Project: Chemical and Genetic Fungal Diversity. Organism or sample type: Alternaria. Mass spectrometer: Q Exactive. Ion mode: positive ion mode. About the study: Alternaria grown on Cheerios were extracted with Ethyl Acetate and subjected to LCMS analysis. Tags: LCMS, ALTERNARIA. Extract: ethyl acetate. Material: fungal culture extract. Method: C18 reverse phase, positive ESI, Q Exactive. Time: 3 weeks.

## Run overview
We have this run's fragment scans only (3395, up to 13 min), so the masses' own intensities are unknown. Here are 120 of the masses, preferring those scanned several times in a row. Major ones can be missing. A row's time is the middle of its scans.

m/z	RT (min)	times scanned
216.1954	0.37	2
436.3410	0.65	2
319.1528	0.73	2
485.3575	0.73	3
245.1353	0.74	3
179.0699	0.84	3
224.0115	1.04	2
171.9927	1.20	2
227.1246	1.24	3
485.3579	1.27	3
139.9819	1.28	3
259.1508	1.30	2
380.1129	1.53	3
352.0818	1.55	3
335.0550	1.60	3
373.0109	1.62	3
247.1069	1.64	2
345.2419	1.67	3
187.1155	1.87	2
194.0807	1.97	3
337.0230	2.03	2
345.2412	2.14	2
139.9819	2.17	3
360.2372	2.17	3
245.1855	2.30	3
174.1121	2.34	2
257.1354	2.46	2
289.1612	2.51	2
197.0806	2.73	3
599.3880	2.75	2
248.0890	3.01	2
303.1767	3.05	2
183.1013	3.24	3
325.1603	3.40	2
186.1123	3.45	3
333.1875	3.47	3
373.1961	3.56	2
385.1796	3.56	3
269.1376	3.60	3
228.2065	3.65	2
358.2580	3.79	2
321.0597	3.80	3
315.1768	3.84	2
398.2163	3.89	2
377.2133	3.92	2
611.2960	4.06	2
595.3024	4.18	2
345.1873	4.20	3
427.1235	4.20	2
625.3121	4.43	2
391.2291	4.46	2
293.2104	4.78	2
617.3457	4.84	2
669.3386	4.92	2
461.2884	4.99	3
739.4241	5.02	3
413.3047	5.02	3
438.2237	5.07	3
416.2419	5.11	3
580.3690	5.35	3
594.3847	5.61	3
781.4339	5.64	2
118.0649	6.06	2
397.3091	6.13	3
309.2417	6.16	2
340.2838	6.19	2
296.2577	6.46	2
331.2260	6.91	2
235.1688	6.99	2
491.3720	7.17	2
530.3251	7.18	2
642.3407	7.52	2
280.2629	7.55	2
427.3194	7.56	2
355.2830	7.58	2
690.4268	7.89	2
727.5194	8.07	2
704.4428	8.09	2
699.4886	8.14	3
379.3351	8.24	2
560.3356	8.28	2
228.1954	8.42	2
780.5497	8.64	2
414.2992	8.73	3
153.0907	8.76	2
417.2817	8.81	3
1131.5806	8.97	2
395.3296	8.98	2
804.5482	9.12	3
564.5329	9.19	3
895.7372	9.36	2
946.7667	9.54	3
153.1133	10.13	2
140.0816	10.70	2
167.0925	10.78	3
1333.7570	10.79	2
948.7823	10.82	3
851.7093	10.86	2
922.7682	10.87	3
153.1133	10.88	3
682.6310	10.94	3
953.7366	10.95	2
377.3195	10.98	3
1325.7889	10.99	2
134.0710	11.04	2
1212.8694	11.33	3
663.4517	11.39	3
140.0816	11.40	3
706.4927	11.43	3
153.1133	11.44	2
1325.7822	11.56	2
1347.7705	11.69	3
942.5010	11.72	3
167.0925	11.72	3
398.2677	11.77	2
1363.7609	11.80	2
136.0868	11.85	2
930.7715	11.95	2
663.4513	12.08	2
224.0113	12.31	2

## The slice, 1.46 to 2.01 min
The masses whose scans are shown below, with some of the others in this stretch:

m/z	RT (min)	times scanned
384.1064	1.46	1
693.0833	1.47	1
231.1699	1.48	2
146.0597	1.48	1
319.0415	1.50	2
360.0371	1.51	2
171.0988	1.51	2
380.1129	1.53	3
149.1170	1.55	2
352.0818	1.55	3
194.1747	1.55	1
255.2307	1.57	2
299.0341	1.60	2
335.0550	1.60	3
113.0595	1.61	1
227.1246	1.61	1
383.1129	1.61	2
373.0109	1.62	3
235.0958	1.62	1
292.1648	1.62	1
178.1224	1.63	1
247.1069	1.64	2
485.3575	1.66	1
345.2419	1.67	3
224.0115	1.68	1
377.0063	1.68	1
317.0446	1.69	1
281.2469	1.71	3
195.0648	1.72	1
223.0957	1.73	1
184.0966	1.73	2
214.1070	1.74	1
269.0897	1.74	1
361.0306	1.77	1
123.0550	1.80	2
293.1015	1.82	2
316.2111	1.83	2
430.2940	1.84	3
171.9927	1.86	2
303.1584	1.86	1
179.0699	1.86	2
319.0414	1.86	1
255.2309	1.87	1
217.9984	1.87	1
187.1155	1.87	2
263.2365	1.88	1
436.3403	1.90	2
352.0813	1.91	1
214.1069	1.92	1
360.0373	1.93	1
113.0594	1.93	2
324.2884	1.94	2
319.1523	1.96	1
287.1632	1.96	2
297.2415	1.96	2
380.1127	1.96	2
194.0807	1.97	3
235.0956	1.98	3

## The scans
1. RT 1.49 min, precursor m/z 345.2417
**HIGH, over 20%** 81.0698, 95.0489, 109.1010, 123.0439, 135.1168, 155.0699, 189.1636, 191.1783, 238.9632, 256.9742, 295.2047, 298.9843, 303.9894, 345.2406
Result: Composition C22H33O3+; not identified further. (p = 1.00). Likely class: Prenol lipids.
Annotated peaks:
- 345.2406: precursor
- 295.2047: C21H27O+
- 191.1783: C14H23+ (loss of C8H10O3)
- 189.1636: C14H21+ (loss of C8H12O3)
- 155.0699: C8H11O3+ (loss of C14H22)
- 135.1168: C10H15+
- 123.0439: C7H7O2+
- 109.1010: C8H13+
- 95.0489: C6H7O+
- 81.0698: C6H9+

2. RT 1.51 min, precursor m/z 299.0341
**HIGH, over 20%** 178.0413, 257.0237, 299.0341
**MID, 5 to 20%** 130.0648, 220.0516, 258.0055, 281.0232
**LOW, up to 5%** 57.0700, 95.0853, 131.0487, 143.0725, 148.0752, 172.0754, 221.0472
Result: Composition C13H13Cl2N2O2+; not identified further. (p = 0.93).
Annotated peaks:
- 299.0341: precursor
- 281.0232: C13H11Cl2N2O+ (loss of H2O)
- 257.0237: C11H11Cl2N2O+ (loss of C2H2O)
- 221.0472: C11H10ClN2O+ (loss of C2H3ClO)
- 220.0516: C12H11ClNO+ (loss of CH2ClNO)
- 178.0413: C10H9ClN+ (loss of C3H4ClNO2)
- 172.0754: C11H10NO+ (loss of C2H3Cl2NO)
- 148.0752: C9H10NO+ (loss of C4H3Cl2NO)
- 131.0487: C9H7O+ (loss of C4H6Cl2N2O)
- 130.0648: C9H8N+ (loss of C4H5Cl2NO2)
- 95.0853: C7H11+
- 57.0700: C4H9+

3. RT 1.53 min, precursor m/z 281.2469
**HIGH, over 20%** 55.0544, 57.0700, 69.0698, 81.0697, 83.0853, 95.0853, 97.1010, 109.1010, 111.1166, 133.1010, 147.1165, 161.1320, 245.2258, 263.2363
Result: Composition C18H33O2+; not identified further. (p = 1.00). Likely class: Fatty Acyls.
Annotated peaks:
- 263.2363: C18H31O+ (loss of H2O)
- 245.2258: C18H29+ (loss of 2 H2O)
- 147.1165: C11H15+
- 133.1010: C10H13+
- 111.1166: C8H15+ (loss of C10H18O2)
- 109.1010: C8H13+ (loss of C10H20O2)
- 97.1010: C7H13+ (loss of C11H20O2)
- 95.0853: C7H11+ (loss of C11H22O2)
- 83.0853: C6H11+ (loss of C12H22O2)
- 81.0697: C6H9+
- 69.0698: C5H9+
- 57.0700: C4H9+
- 55.0544: C4H7+

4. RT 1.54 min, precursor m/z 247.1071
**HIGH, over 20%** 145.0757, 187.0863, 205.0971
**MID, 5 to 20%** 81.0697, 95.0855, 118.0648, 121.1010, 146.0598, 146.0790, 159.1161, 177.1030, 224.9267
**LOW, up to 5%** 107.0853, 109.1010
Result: C13H15N2O3+; most likely C13H14N2O3 as [M+H]+. No structure assigned. (p = 0.91).
Annotated peaks:
- 205.0971: C11H13N2O2+ (loss of C2H2O)
- 187.0863: C11H11N2O+ (loss of C2H4O2)
- 159.1161: C12H15+ (loss of CN2O3)
- 146.0598: C9H8NO+ (loss of C4H7NO2)
- 145.0757: C9H9N2+ (loss of C4H6O3)
- 121.1010: C9H13+ (loss of C4H2N2O3)
- 118.0648: C8H8N+ (loss of C5H7NO3)
- 107.0853: C8H11+ (loss of C5H4N2O3)
- 95.0855: C7H11+ (loss of C6H4N2O3)
- 81.0697: C6H9+ (loss of C7H6N2O3)

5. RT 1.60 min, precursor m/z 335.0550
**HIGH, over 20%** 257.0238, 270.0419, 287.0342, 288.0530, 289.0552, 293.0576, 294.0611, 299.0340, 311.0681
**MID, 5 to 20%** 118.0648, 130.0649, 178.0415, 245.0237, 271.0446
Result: C13H17Cl2N2O4+; most likely C13H16Cl2N2O4 as [M+H]+. No structure assigned. (p = 0.88). Likely class: Benzene and substituted derivatives.
Possible structures for C13H16Cl2N2O4 [M+H]+ (probability):
- CC(=O)Nc1ccc(C(O)C(CO)NC(=O)C(Cl)Cl)cc1 (0.50)
- other (0.50)
Annotated peaks:
- 299.0340: C13H13Cl2N2O2+ (loss of 2 H2O)
- 293.0576: C12H17Cl2NO3+•
- 287.0342: C12H13Cl2N2O2+ (loss of CH4O2)
- 257.0238: C11H11Cl2N2O+ (loss of C2H6O3)
- 245.0237: C10H11Cl2N2O+ (loss of C3H6O3)
- 178.0415: C10H9ClN+ (loss of C3H8ClNO4)
- 130.0649: C9H8N+
- 118.0648: C8H8N+

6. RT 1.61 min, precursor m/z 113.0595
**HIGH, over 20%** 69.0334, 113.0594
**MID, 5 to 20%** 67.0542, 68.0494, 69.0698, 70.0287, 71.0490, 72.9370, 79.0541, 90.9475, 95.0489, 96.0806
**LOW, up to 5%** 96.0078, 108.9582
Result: Composition C6H9O2+; not identified further. (p = 1.00).
Possible structures for C6H10O3 [M+H-H2O]+ (probability):
- (Hydroxyethyl)methacrylate, C=C(C)C(=O)OCCO (0.37)
- other (0.63)
Annotated peaks:
- 113.0594: precursor
- 95.0489: C6H7O+ (loss of H2O)
- 71.0490: C4H7O+ (loss of C2H2O)
- 69.0698: C5H9+ (loss of CO2)
- 69.0334: C4H5O+ (loss of C2H4O)
- 67.0542: C5H7+ (loss of CH2O2)

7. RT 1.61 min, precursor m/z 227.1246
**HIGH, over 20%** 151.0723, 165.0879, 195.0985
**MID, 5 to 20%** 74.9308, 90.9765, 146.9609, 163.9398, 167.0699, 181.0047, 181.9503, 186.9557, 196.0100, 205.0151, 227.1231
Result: Best ion formula, uncertain: C8H15N6O2+. This ion alone may not settle the call. (p = 0.51).
Annotated peaks:
- 227.1231: precursor
- 195.0985: C7H11N6O+ (loss of CH4O)
- 165.0879: C6H9N6+ (loss of C2H6O2)

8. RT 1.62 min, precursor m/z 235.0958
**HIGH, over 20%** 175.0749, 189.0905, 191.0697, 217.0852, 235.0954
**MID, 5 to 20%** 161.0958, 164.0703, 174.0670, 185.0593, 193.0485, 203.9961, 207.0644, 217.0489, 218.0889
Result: C13H15O4+; most likely C13H14O4 as [M+H]+. No structure assigned. (p = 0.81).
Annotated peaks:
- 235.0954: precursor
- 217.0852: C13H13O3+ (loss of H2O)
- 207.0644: C11H11O4+ (loss of C2H4)
- 193.0485: C10H9O4+ (loss of C3H6)
- 191.0697: C11H11O3+ (loss of C2H4O)
- 189.0905: C12H13O2+ (loss of CH2O2)
- 185.0593: C12H9O2+
- 175.0749: C11H11O2+ (loss of C2H4O2)
- 161.0958: C11H13O+ (loss of C2H2O3)

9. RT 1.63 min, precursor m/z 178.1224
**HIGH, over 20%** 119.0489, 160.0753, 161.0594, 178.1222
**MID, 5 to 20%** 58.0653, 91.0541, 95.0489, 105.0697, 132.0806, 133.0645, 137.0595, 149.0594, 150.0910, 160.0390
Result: Composition C11H16NO+; not identified further. (p = 0.96).
Possible structures for C11H16NO [M]+ (probability):
- (2-formylphenyl)methyl-trimethylazanium, C[N+](C)(C)Cc1ccccc1C=O (0.25)
- trimethyl(phenacyl)azanium, C[N+](C)(C)CC(=O)c1ccccc1 (0.04)
- (3-formylphenyl)methyl-trimethylazanium, C[N+](C)(C)Cc1cccc(C=O)c1 (0.03)
- other (0.68)
Annotated peaks:
- 178.1222: precursor
- 150.0910: C9H12NO+ (loss of C2H4)
- 133.0645: C9H9O+ (loss of C2H7N)
- 132.0806: C9H10N+ (loss of C2H6O)
- 119.0489: C8H7O+ (loss of C3H9N)
- 105.0697: C8H9+ (loss of C3H7NO)
- 95.0489: C6H7O+ (loss of C5H9N)
- 91.0541: C7H7+ (loss of C4H9NO)
- 58.0653: C3H8N+ (loss of C8H8O)

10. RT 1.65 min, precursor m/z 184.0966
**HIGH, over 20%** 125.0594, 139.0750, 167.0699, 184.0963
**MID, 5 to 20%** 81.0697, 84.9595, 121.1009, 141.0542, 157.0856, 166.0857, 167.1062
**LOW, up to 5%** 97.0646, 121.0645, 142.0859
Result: Composition C9H14NO3+; not identified further. (p = 1.00).
Annotated peaks:
- 184.0963: precursor
- 167.0699: C9H11O3+ (loss of NH3)
- 166.0857: C9H12NO2+ (loss of H2O)
- 157.0856: C8H13O3+ (loss of HCN)
- 142.0859: C7H12NO2+ (loss of C2H2O)
- 141.0542: C7H9O3+ (loss of C2H5N)
- 139.0750: C8H11O2+ (loss of CH3NO)
- 125.0594: C7H9O2+ (loss of C2H5NO)
- 121.0645: C8H9O+ (loss of CH5NO2)
- 97.0646: C6H9O+ (loss of C3H5NO2)
- 81.0697: C6H9+ (loss of C3H5NO3)

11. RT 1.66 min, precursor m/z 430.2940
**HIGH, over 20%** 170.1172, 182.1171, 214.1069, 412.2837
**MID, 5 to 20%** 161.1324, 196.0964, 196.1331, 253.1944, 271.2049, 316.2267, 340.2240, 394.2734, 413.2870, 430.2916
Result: Level 2: C26H39NO4 | [M+H]+ | C1(C)(C2C=CC3CC(C)CC(C)C3C2C(=O)c2c(O)c(C(C)CC)n(C)c2O)OC1C.
Annotated peaks:
- 430.2916: precursor
- 412.2837: C26H38NO3+ (loss of H2O)
- 394.2734: C26H36NO2+ (loss of 2 H2O)
- 316.2267: C20H30NO2+ (loss of C6H10O2)
- 214.1069: C10H16NO4+
- 196.1331: C11H18NO2+
- 196.0964: C10H14NO3+ (*C(=O)c1c(O)c(C(C)CC)n(C)c1O)
- 182.1171: C10H16NO2+
- 170.1172: C9H16NO2+ (*c1c(O)c(C(C)CC)n(C)c1O)
- 161.1324: C12H17+

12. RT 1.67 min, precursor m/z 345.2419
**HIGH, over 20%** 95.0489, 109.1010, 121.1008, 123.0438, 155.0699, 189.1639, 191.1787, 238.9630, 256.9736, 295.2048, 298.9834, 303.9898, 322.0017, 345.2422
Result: Composition C22H33O3+; not identified further. (p = 1.00). Likely class: Prenol lipids.
Annotated peaks:
- 345.2422: precursor
- 295.2048: C21H27O+
- 191.1787: C14H23+ (loss of C8H10O3)
- 189.1639: C14H21+ (loss of C8H12O3)
- 155.0699: C8H11O3+ (loss of C14H22)
- 123.0438: C7H7O2+
- 121.1008: C9H13+
- 109.1010: C8H13+
- 95.0489: C6H7O+

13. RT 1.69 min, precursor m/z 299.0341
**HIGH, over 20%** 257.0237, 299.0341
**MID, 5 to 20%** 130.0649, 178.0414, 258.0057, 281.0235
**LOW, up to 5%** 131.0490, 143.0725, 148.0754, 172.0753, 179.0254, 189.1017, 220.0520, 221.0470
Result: Comes out with scan 5, and the two masses fit one molecule, C13H16Cl2N2O4, as [M+H]+ there and [M+H-2H2O]+ here. So this ion is probably C13H13Cl2N2O2+.
Annotated peaks:
- 299.0341: precursor
- 281.0235: C13H11Cl2N2O+ (loss of H2O)
- 257.0237: C11H11Cl2N2O+ (loss of C2H2O)
- 221.0470: C11H10ClN2O+ (loss of C2H3ClO)
- 220.0520: C12H11ClNO+ (loss of CH2ClNO)
- 189.1017: C11H13N2O+ (loss of C2Cl2O)
- 179.0254: C10H8ClO+ (loss of C3H5ClN2O)
- 178.0414: C10H9ClN+ (loss of C3H4ClNO2)
- 172.0753: C11H10NO+ (loss of C2H3Cl2NO)
- 148.0754: C9H10NO+ (loss of C4H3Cl2NO)
- 143.0725: C10H9N+•
- 131.0490: C9H7O+ (loss of C4H6Cl2N2O)
- 130.0649: C9H8N+ (loss of C4H5Cl2NO2)

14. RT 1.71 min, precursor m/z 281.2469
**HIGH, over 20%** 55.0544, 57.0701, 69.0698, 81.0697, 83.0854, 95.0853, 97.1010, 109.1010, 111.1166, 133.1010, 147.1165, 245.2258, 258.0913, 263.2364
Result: Composition C18H33O2+; not identified further. (p = 1.00). Likely class: Fatty Acyls.
Annotated peaks:
- 263.2364: C18H31O+ (loss of H2O)
- 245.2258: C18H29+ (loss of 2 H2O)
- 147.1165: C11H15+
- 133.1010: C10H13+
- 111.1166: C8H15+ (loss of C10H18O2)
- 109.1010: C8H13+ (loss of C10H20O2)
- 97.1010: C7H13+ (loss of C11H20O2)
- 95.0853: C7H11+ (loss of C11H22O2)
- 83.0854: C6H11+ (loss of C12H22O2)
- 81.0697: C6H9+
- 69.0698: C5H9+
- 57.0701: C4H9+
- 55.0544: C4H7+

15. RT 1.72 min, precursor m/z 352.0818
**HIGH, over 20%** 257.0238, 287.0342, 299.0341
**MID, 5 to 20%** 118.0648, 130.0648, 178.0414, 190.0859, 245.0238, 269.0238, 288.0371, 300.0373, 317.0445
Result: Elutes with scan 5, and together they fit one molecule, C13H16Cl2N2O4, as [M+H]+ there and [M+NH4]+ here. Tentatively CC(=O)Nc1ccc(C(O)C(CO)NC(=O)C(Cl)Cl)cc1 (C13H16Cl2N2O4, [M+NH4]+). (p = 0.67). Likely class: Benzene and substituted derivatives.
Possible structures for C13H16Cl2N2O4 [M+NH4]+ (probability):
- CC(=O)Nc1ccc(C(O)C(CO)NC(=O)C(Cl)Cl)cc1 (0.67)
- CC(=O)Nc1cccc(C(O)C(CO)NC(=O)C(Cl)Cl)c1 (in silico) (0.03)
- other (0.30)
Annotated peaks:
- 317.0445: C13H15Cl2N2O3+ (loss of H2O + NH3)
- 299.0341: C13H13Cl2N2O2+ (loss of 2 H2O + NH3)
- 287.0342: C12H13Cl2N2O2+
- 269.0238: C12H11Cl2N2O+
- 257.0238: C11H11Cl2N2O+
- 245.0238: C10H11Cl2N2O+ (loss of C3H9NO3)
- 190.0859: C11H12NO2+
- 178.0414: C10H9ClN+
- 130.0648: C9H8N+
- 118.0648: C8H8N+

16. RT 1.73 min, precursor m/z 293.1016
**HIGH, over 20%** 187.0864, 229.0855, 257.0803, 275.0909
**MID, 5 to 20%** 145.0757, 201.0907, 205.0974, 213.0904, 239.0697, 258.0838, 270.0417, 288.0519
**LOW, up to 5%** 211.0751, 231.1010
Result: C15H16O6, [M+H]+: Altenuene or an isomer (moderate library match). COc1cc(O)c2c(c1)C1=CC(O)C(O)CC1(C)OC2=O. Compound class: Organoheterocyclic compounds / Benzopyrans.
Annotated peaks:
- 275.0909: C15H15O5+ (loss of H2O)
- 257.0803: C15H13O4+ (loss of 2 H2O)
- 239.0697: C15H11O3+ (loss of 3 H2O)
- 231.1010: C14H15O3+ (loss of CH2O3)
- 229.0855: C14H13O3+ (loss of CH2O2 + H2O)
- 213.0904: C14H13O2+ (loss of CH4O4)
- 211.0751: C14H11O2+
- 201.0907: C13H13O2+ (loss of C2H4O4)

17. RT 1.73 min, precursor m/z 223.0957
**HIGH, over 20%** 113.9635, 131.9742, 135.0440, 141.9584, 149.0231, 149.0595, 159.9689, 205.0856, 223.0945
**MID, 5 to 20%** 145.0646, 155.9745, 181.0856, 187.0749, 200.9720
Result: C12H15O4+; most likely C12H14O4 as [M+H]+. No structure assigned. (p = 0.98).
Annotated peaks:
- 223.0945: precursor
- 205.0856: C12H13O3+ (loss of H2O)
- 187.0749: C12H11O2+ (loss of 2 H2O)
- 181.0856: C10H13O3+ (loss of C2H2O)
- 149.0595: C9H9O2+ (loss of C3H6O2)
- 149.0231: C8H5O3+ (loss of C4H10O)
- 145.0646: C10H9O+ (loss of C2H6O3)
- 135.0440: C8H7O2+ (loss of C4H8O2)

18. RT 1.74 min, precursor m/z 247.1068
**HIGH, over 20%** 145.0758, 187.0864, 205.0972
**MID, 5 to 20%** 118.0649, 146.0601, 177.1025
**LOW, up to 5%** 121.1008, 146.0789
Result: C13H15N2O3+; most likely C13H14N2O3 as [M+H]+. No structure assigned. (p = 0.91).
Annotated peaks:
- 205.0972: C11H13N2O2+ (loss of C2H2O)
- 187.0864: C11H11N2O+ (loss of C2H4O2)
- 177.1025: C10H13N2O+ (loss of C3H2O2)
- 146.0601: C9H8NO+ (loss of C4H7NO2)
- 145.0758: C9H9N2+ (loss of C4H6O3)
- 121.1008: C9H13+ (loss of C4H2N2O3)
- 118.0649: C8H8N+ (loss of C5H7NO3)

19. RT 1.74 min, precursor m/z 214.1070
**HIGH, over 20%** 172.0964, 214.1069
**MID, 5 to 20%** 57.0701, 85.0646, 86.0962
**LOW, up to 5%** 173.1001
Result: Composition C10H16NO4+; not identified further. (p = 1.00).
Annotated peaks:
- 214.1069: precursor
- 172.0964: C8H14NO3+ (loss of C2H2O)
- 86.0962: C5H12N+ (loss of C5H4O4)
- 85.0646: C5H9O+ (loss of C5H7NO3)
- 57.0701: C4H9+ (loss of C6H7NO4)

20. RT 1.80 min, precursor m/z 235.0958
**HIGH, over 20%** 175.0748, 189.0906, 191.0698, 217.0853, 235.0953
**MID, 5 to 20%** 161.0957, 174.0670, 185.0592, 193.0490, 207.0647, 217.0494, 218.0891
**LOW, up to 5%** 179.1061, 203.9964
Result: C13H15O4+; most likely C13H14O4 as [M+H]+. No structure assigned. (p = 0.83).
Annotated peaks:
- 235.0953: precursor
- 217.0853: C13H13O3+ (loss of H2O)
- 207.0647: C11H11O4+ (loss of C2H4)
- 193.0490: C10H9O4+ (loss of C3H6)
- 191.0698: C11H11O3+ (loss of C2H4O)
- 189.0906: C12H13O2+ (loss of CH2O2)
- 185.0592: C12H9O2+
- 179.1061: C11H15O2+ (loss of C2O2)
- 175.0748: C11H11O2+ (loss of C2H4O2)
- 161.0957: C11H13O+ (loss of C2H2O3)

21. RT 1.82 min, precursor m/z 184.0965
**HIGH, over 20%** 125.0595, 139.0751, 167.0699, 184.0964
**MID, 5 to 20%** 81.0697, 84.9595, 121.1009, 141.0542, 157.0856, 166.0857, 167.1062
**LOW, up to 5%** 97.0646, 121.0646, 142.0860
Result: C9H14NO3+; most likely C9H13NO3 as [M+H]+. No structure assigned. (p = 0.93).
Possible structures for C9H13NO3 [M+H]+ (probability):
- 3-Aipta, CC(=O)C1=C(O)C(C(C)C)NC1=O (0.20)
- other (0.80)
Annotated peaks:
- 184.0964: precursor
- 167.0699: C9H11O3+ (loss of NH3)
- 166.0857: C9H12NO2+ (loss of H2O)
- 157.0856: C8H13O3+ (loss of HCN)
- 142.0860: C7H12NO2+ (loss of C2H2O)
- 141.0542: C7H9O3+ (loss of C2H5N)
- 139.0751: C8H11O2+ (loss of CH3NO)
- 125.0595: C7H9O2+ (loss of C2H5NO)
- 121.0646: C8H9O+ (loss of CH5NO2)
- 97.0646: C6H9O+ (loss of C3H5NO2)
- 81.0697: C6H9+ (loss of C3H5NO3)

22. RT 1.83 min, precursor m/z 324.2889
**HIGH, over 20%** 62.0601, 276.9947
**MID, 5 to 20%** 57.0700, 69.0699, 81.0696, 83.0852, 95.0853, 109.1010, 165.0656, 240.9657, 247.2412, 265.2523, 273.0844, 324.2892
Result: [M+H]+ of NAE 18:2, C20H37NO2 (rule-based lipid annotation). The chain is known only by its carbons and double bonds.
Annotated peaks:
- 324.2892: precursor
- 265.2523: C18H33O+ (loss of C2H5NO)
- 247.2412: C18H31+ (loss of C2H7NO2)
- 109.1010: C8H13+
- 95.0853: C7H11+
- 83.0852: C6H11+
- 81.0696: C6H9+
- 69.0699: C5H9+
- 62.0601: C2H8NO+
- 57.0700: C4H9+

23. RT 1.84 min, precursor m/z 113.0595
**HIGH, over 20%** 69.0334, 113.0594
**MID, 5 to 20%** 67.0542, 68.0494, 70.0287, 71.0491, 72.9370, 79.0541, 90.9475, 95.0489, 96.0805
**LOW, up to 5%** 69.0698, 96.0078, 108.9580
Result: Composition C6H9O2+; not identified further. Possibly formed in the source. (p = 1.00).
Annotated peaks:
- 113.0594: precursor
- 95.0489: C6H7O+ (loss of H2O)
- 71.0491: C4H7O+ (loss of C2H2O)
- 69.0698: C5H9+ (loss of CO2)
- 69.0334: C4H5O+ (loss of C2H4O)
- 67.0542: C5H7+ (loss of CH2O2)

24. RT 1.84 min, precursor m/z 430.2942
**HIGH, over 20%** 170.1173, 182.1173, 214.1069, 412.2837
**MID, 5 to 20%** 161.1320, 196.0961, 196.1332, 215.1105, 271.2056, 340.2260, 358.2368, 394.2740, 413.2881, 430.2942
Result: C26H39NO4, [M+H]+, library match (level 2). SMILES CCC(C)c1c(O)c(C(=O)C2C3C(C)CC(C)CC3C=CC2C2(C)OC2C)c(O)n1C.
Annotated peaks:
- 430.2942: precursor
- 412.2837: C26H38NO3+ (loss of H2O)
- 394.2740: C26H36NO2+ (loss of 2 H2O)
- 358.2368: C22H32NO3+ (*C1C=CC2CC(C)CC(C)C2C1C(=O)c1c(O)c(C(C)CC)n(C)c1O)
- 340.2260: C22H30NO2+ (loss of C4H10O2)
- 214.1069: C10H16NO4+
- 196.1332: C11H18NO2+
- 196.0961: C10H14NO3+ (*C(=O)c1c(O)c(C(C)CC)n(C)c1O)
- 182.1173: C10H16NO2+
- 170.1173: C9H16NO2+ (*c1c(O)c(C(C)CC)n(C)c1O)
- 161.1320: C12H17+

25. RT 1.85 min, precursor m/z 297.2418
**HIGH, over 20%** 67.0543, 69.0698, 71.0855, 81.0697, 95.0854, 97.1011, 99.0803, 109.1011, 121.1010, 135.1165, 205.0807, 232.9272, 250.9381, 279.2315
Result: Composition C18H33O3+; not identified further. (p = 1.00).
Annotated peaks:
- 279.2315: C18H31O2+ (loss of H2O)
- 135.1165: C10H15+ (loss of C8H18O3)
- 121.1010: C9H13+ (loss of C9H20O3)
- 109.1011: C8H13+ (loss of C10H20O3)
- 99.0803: C6H11O+ (loss of C12H22O2)
- 97.1011: C7H13+
- 95.0854: C7H11+
- 81.0697: C6H9+
- 71.0855: C5H11+
- 69.0698: C5H9+
- 67.0543: C5H7+

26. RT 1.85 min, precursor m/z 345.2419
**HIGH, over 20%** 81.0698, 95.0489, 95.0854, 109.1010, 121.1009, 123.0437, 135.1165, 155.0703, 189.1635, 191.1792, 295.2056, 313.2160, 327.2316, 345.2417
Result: Composition C22H33O3+; not identified further. (p = 1.00). Likely class: Prenol lipids.
Annotated peaks:
- 345.2417: precursor
- 327.2316: C22H31O2+ (loss of H2O)
- 313.2160: C21H29O2+ (loss of CH4O)
- 295.2056: C21H27O+
- 191.1792: C14H23+ (loss of C8H10O3)
- 189.1635: C14H21+ (loss of C8H12O3)
- 155.0703: C8H11O3+ (loss of C14H22)
- 135.1165: C10H15+
- 123.0437: C7H7O2+
- 121.1009: C9H13+
- 109.1010: C8H13+
- 95.0854: C7H11+
- 95.0489: C6H7O+
- 81.0698: C6H9+

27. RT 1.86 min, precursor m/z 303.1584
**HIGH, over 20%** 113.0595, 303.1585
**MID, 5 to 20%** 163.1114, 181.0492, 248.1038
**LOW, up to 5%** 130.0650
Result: Composition C18H23O4+; not identified further. (p = 0.98).
Annotated peaks:
- 303.1585: precursor
- 248.1038: C14H16O4+•
- 181.0492: C9H9O4+ (loss of C9H14)
- 163.1114: C11H15O+ (loss of C7H8O3)
- 113.0595: C6H9O2+ (loss of C12H14O2)

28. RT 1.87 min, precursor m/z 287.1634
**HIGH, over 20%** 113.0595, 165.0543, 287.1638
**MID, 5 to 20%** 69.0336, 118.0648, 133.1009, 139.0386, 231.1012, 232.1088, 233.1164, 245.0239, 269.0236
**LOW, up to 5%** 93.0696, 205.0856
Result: Composition C18H23O3+; not identified further. (p = 0.99).
Annotated peaks:
- 287.1638: precursor
- 233.1164: C14H17O3+ (loss of C4H6)
- 231.1012: C14H15O3+ (loss of C4H8)
- 205.0856: C12H13O3+ (loss of C6H10)
- 165.0543: C9H9O3+ (loss of C9H14)
- 139.0386: C7H7O3+ (loss of C11H16)
- 133.1009: C10H13+ (loss of C8H10O3)
- 113.0595: C6H9O2+ (loss of C12H14O)
- 93.0696: C7H9+ (loss of C11H14O3)
- 69.0336: C4H5O+

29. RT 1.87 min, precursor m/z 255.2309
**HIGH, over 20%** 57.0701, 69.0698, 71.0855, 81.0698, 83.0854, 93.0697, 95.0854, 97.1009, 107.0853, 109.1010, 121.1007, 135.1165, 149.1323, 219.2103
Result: Composition C16H31O2+; not identified further. (p = 1.00). Likely class: Fatty Acyls.
Annotated peaks:
- 219.2103: C16H27+ (loss of 2 H2O)
- 135.1165: C10H15+
- 121.1007: C9H13+
- 109.1010: C8H13+ (loss of C8H18O2)
- 107.0853: C8H11+
- 97.1009: C7H13+ (loss of C9H18O2)
- 95.0854: C7H11+ (loss of C9H20O2)
- 93.0697: C7H9+
- 83.0854: C6H11+ (loss of C10H20O2)
- 81.0698: C6H9+ (loss of C10H22O2)
- 71.0855: C5H11+ (loss of C11H20O2)
- 69.0698: C5H9+ (loss of C11H22O2)
- 57.0701: C4H9+ (loss of C12H22O2)

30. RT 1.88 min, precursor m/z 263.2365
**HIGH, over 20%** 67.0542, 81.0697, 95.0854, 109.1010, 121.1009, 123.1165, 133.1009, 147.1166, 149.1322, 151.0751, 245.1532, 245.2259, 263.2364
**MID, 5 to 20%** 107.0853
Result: Composition C18H31O+; not identified further. (p = 1.00). Likely class: Fatty Acyls.
Annotated peaks:
- 263.2364: precursor
- 245.2259: C18H29+ (loss of H2O)
- 149.1322: C11H17+ (loss of C7H14O)
- 147.1166: C11H15+ (loss of C7H16O)
- 133.1009: C10H13+ (loss of C8H18O)
- 123.1165: C9H15+ (loss of C9H16O)
- 121.1009: C9H13+ (loss of C9H18O)
- 109.1010: C8H13+ (loss of C10H18O)
- 107.0853: C8H11+ (loss of C10H20O)
- 95.0854: C7H11+ (loss of C11H20O)
- 81.0697: C6H9+ (loss of C12H22O)
- 67.0542: C5H7+ (loss of C13H24O)

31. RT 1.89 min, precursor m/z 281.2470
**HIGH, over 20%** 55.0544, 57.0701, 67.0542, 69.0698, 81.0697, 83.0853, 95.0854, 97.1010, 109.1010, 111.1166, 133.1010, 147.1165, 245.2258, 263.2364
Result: Composition C18H33O2+; not identified further. (p = 1.00). Likely class: Fatty Acyls.
Annotated peaks:
- 263.2364: C18H31O+ (loss of H2O)
- 245.2258: C18H29+ (loss of 2 H2O)
- 147.1165: C11H15+
- 133.1010: C10H13+
- 111.1166: C8H15+ (loss of C10H18O2)
- 109.1010: C8H13+ (loss of C10H20O2)
- 97.1010: C7H13+ (loss of C11H20O2)
- 95.0854: C7H11+ (loss of C11H22O2)
- 83.0853: C6H11+ (loss of C12H22O2)
- 81.0697: C6H9+
- 69.0698: C5H9+
- 67.0542: C5H7+
- 57.0701: C4H9+
- 55.0544: C4H7+

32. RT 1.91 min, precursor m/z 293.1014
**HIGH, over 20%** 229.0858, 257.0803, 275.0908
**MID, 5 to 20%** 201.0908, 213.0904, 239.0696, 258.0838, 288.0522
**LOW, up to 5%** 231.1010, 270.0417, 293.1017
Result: Neutral formula C15H16O6 ([M+H]+); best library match Altenuene, SMILES COc1cc(O)c2c(c1)C1=CC(O)C(O)CC1(C)OC2=O. (Organoheterocyclic compounds > Benzopyrans).
Annotated peaks:
- 293.1017: precursor
- 275.0908: C15H15O5+ (loss of H2O)
- 257.0803: C15H13O4+ (loss of 2 H2O)
- 239.0696: C15H11O3+ (loss of 3 H2O)
- 231.1010: C14H15O3+ (loss of CH2O3)
- 229.0858: C14H13O3+ (loss of CH2O2 + H2O)
- 213.0904: C14H13O2+ (loss of CH4O4)
- 201.0908: C13H13O2+ (loss of C2H4O4)

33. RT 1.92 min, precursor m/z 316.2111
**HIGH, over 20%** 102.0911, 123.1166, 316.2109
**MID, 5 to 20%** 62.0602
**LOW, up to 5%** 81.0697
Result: C16H30NO5+; most likely C16H29NO5 as [M+H]+. No structure assigned. (p = 0.91). Likely class: Fatty Acyls.
Possible structures for C16H29NO5 [M+H]+ (probability):
- COC(=O)CCC(=O)OCCN1C(C)(C)CC(O)CC1(C)C (0.11)
- CC1(C)CC(OC(=O)CCCC(=O)O)CC(C)(C)N1CCO (in silico) (0.03)
- COC(=O)CCC(=O)OC1CC(C)(C)N(CCO)C(C)(C)C1 (in silico) (0.03)
- other (0.83)
Annotated peaks:
- 316.2109: precursor
- 123.1166: C9H15+ (loss of C7H15NO5)
- 102.0911: C5H12NO+
- 81.0697: C6H9+
- 62.0602: C2H8NO+

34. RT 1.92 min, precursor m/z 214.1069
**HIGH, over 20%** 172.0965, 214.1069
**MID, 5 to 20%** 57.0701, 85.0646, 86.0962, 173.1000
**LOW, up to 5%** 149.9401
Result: Composition C10H16NO4+; not identified further. (p = 1.00).
Annotated peaks:
- 214.1069: precursor
- 172.0965: C8H14NO3+ (loss of C2H2O)
- 86.0962: C5H12N+ (loss of C5H4O4)
- 85.0646: C5H9O+ (loss of C5H7NO3)
- 57.0701: C4H9+ (loss of C6H7NO4)

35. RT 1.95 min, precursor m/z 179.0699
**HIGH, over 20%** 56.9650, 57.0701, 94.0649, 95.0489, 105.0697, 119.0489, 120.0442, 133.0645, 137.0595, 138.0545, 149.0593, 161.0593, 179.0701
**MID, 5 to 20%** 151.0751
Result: C10H11O3+; most likely C10H10O3 as [M+H]+. No structure assigned. (p = 0.88).
Annotated peaks:
- 179.0701: precursor
- 161.0593: C10H9O2+ (loss of H2O)
- 151.0751: C9H11O2+ (loss of CO)
- 149.0593: C9H9O2+ (loss of CH2O)
- 137.0595: C8H9O2+ (loss of C2H2O)
- 133.0645: C9H9O+ (loss of CH2O2)
- 119.0489: C8H7O+ (loss of C2H4O2)
- 105.0697: C8H9+ (loss of C2H2O3)
- 95.0489: C6H7O+ (loss of C4H4O2)

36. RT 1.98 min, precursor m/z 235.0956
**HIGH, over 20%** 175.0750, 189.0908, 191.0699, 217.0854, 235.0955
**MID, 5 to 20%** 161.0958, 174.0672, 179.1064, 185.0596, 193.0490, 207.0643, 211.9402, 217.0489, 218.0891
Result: C13H15O4+; most likely C13H14O4 as [M+H]+. No structure assigned. (p = 0.83).
Annotated peaks:
- 235.0955: precursor
- 217.0854: C13H13O3+ (loss of H2O)
- 207.0643: C11H11O4+ (loss of C2H4)
- 193.0490: C10H9O4+ (loss of C3H6)
- 191.0699: C11H11O3+ (loss of C2H4O)
- 189.0908: C12H13O2+ (loss of CH2O2)
- 185.0596: C12H9O2+
- 179.1064: C11H15O2+ (loss of C2O2)
- 175.0750: C11H11O2+ (loss of C2H4O2)
- 161.0958: C11H13O+ (loss of C2H2O3)

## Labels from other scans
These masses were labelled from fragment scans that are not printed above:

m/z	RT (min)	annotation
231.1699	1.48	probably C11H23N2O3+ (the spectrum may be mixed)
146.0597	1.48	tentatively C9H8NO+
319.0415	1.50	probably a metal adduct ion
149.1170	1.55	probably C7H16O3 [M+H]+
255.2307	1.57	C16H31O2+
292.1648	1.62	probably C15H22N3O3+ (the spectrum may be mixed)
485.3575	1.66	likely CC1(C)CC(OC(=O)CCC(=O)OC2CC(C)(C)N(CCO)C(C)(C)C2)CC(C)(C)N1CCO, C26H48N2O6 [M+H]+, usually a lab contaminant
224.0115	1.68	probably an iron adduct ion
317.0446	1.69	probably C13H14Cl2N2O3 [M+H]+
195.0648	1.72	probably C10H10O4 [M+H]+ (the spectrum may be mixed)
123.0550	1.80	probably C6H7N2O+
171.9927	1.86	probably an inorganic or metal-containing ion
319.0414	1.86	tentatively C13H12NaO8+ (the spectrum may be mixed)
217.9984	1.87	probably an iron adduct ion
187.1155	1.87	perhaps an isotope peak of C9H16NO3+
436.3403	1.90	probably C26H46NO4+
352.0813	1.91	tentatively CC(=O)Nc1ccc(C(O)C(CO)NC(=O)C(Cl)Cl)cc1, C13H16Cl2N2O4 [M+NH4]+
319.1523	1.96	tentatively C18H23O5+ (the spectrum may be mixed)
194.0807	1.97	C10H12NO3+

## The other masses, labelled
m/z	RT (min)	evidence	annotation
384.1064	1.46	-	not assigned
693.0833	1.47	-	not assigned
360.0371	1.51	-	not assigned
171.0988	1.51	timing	probably [M+Na]+ of the molecule that gives 149.1170 (C7H16O3)
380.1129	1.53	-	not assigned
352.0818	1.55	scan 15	tentatively CC(=O)Nc1ccc(C(O)C(CO)NC(=O)C(Cl)Cl)cc1, C13H16Cl2N2O4 [M+NH4]+
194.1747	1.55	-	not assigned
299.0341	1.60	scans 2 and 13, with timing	probably [M+H-2H2O]+ of the molecule that gives 352.0818 (tentatively CC(=O)Nc1ccc(C(O)C(CO)NC(=O)C(Cl)Cl)cc1)
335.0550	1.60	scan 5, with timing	probably [M+H]+ of the molecule that gives 352.0818 (tentatively CC(=O)Nc1ccc(C(O)C(CO)NC(=O)C(Cl)Cl)cc1)
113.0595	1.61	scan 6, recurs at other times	C6H9O2+ (perhaps background, or a peak's tail)
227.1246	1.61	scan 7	tentatively C8H15N6O2+
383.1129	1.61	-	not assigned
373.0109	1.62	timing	probably [M+K]+ of the molecule that gives 352.0818 (tentatively CC(=O)Nc1ccc(C(O)C(CO)NC(=O)C(Cl)Cl)cc1)
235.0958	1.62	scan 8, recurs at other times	probably C13H14O4 [M+H]+ (perhaps background, or a peak's tail)
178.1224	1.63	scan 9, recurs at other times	C11H16NO+ (perhaps background, or a peak's tail)
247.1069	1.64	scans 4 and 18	probably C13H14N2O3 [M+H]+
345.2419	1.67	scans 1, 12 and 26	C22H33O3+
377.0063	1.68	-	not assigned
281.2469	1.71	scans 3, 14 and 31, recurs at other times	C18H33O2+ (perhaps background, or a peak's tail)
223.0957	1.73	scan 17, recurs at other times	probably C12H14O4 [M+H]+ (perhaps background, or a peak's tail)
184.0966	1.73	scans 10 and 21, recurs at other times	probably C9H13NO3 [M+H]+ (perhaps background, or a peak's tail)
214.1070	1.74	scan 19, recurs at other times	C10H16NO4+ (perhaps background, or a peak's tail)
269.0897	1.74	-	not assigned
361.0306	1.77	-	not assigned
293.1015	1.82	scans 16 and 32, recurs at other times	putatively Altenuene, C15H16O6 [M+H]+ (perhaps background, or a peak's tail)
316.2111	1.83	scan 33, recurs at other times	probably C16H29NO5 [M+H]+ (perhaps background, or a peak's tail)
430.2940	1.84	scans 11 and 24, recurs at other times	putatively CCC(C)c1c(O)c(C(=O)C2C3C(C)CC(C)CC3C=CC2C2(C)OC2C)c(O)n1C, C26H39NO4 [M+H]+ (perhaps background, or a peak's tail)
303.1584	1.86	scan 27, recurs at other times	C18H23O4+ (perhaps background, or a peak's tail)
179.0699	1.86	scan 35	probably C10H10O3 [M+H]+
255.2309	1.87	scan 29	C16H31O2+
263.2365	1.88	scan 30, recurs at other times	C18H31O+ (perhaps background, or a peak's tail)
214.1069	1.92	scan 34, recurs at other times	C10H16NO4+ (perhaps background, or a peak's tail)
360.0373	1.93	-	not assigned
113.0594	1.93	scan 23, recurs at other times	C6H9O2+ (perhaps background, or a peak's tail)
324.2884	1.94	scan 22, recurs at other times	NAE 18:2, C20H37NO2 [M+H]+ (perhaps background, or a peak's tail)
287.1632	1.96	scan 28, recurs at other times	C18H23O3+ (perhaps background, or a peak's tail)
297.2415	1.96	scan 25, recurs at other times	C18H33O3+ (perhaps background, or a peak's tail)
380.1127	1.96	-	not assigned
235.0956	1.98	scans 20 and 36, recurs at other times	probably C13H14O4 [M+H]+ (perhaps background, or a peak's tail)

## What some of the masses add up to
- At 1.55 min, 2 masses probably come from one molecule, C7H16O3: 149.1170 [M+H]+ and 171.0988 [M+Na]+.
- At 1.55 min, 4 masses probably come from one molecule, tentatively CC(=O)Nc1ccc(C(O)C(CO)NC(=O)C(Cl)Cl)cc1 (C13H16Cl2N2O4): 352.0818 [M+NH4]+, 335.0550 [M+H]+, 373.0109 [M+K]+ and 299.0341 [M+H-2H2O]+.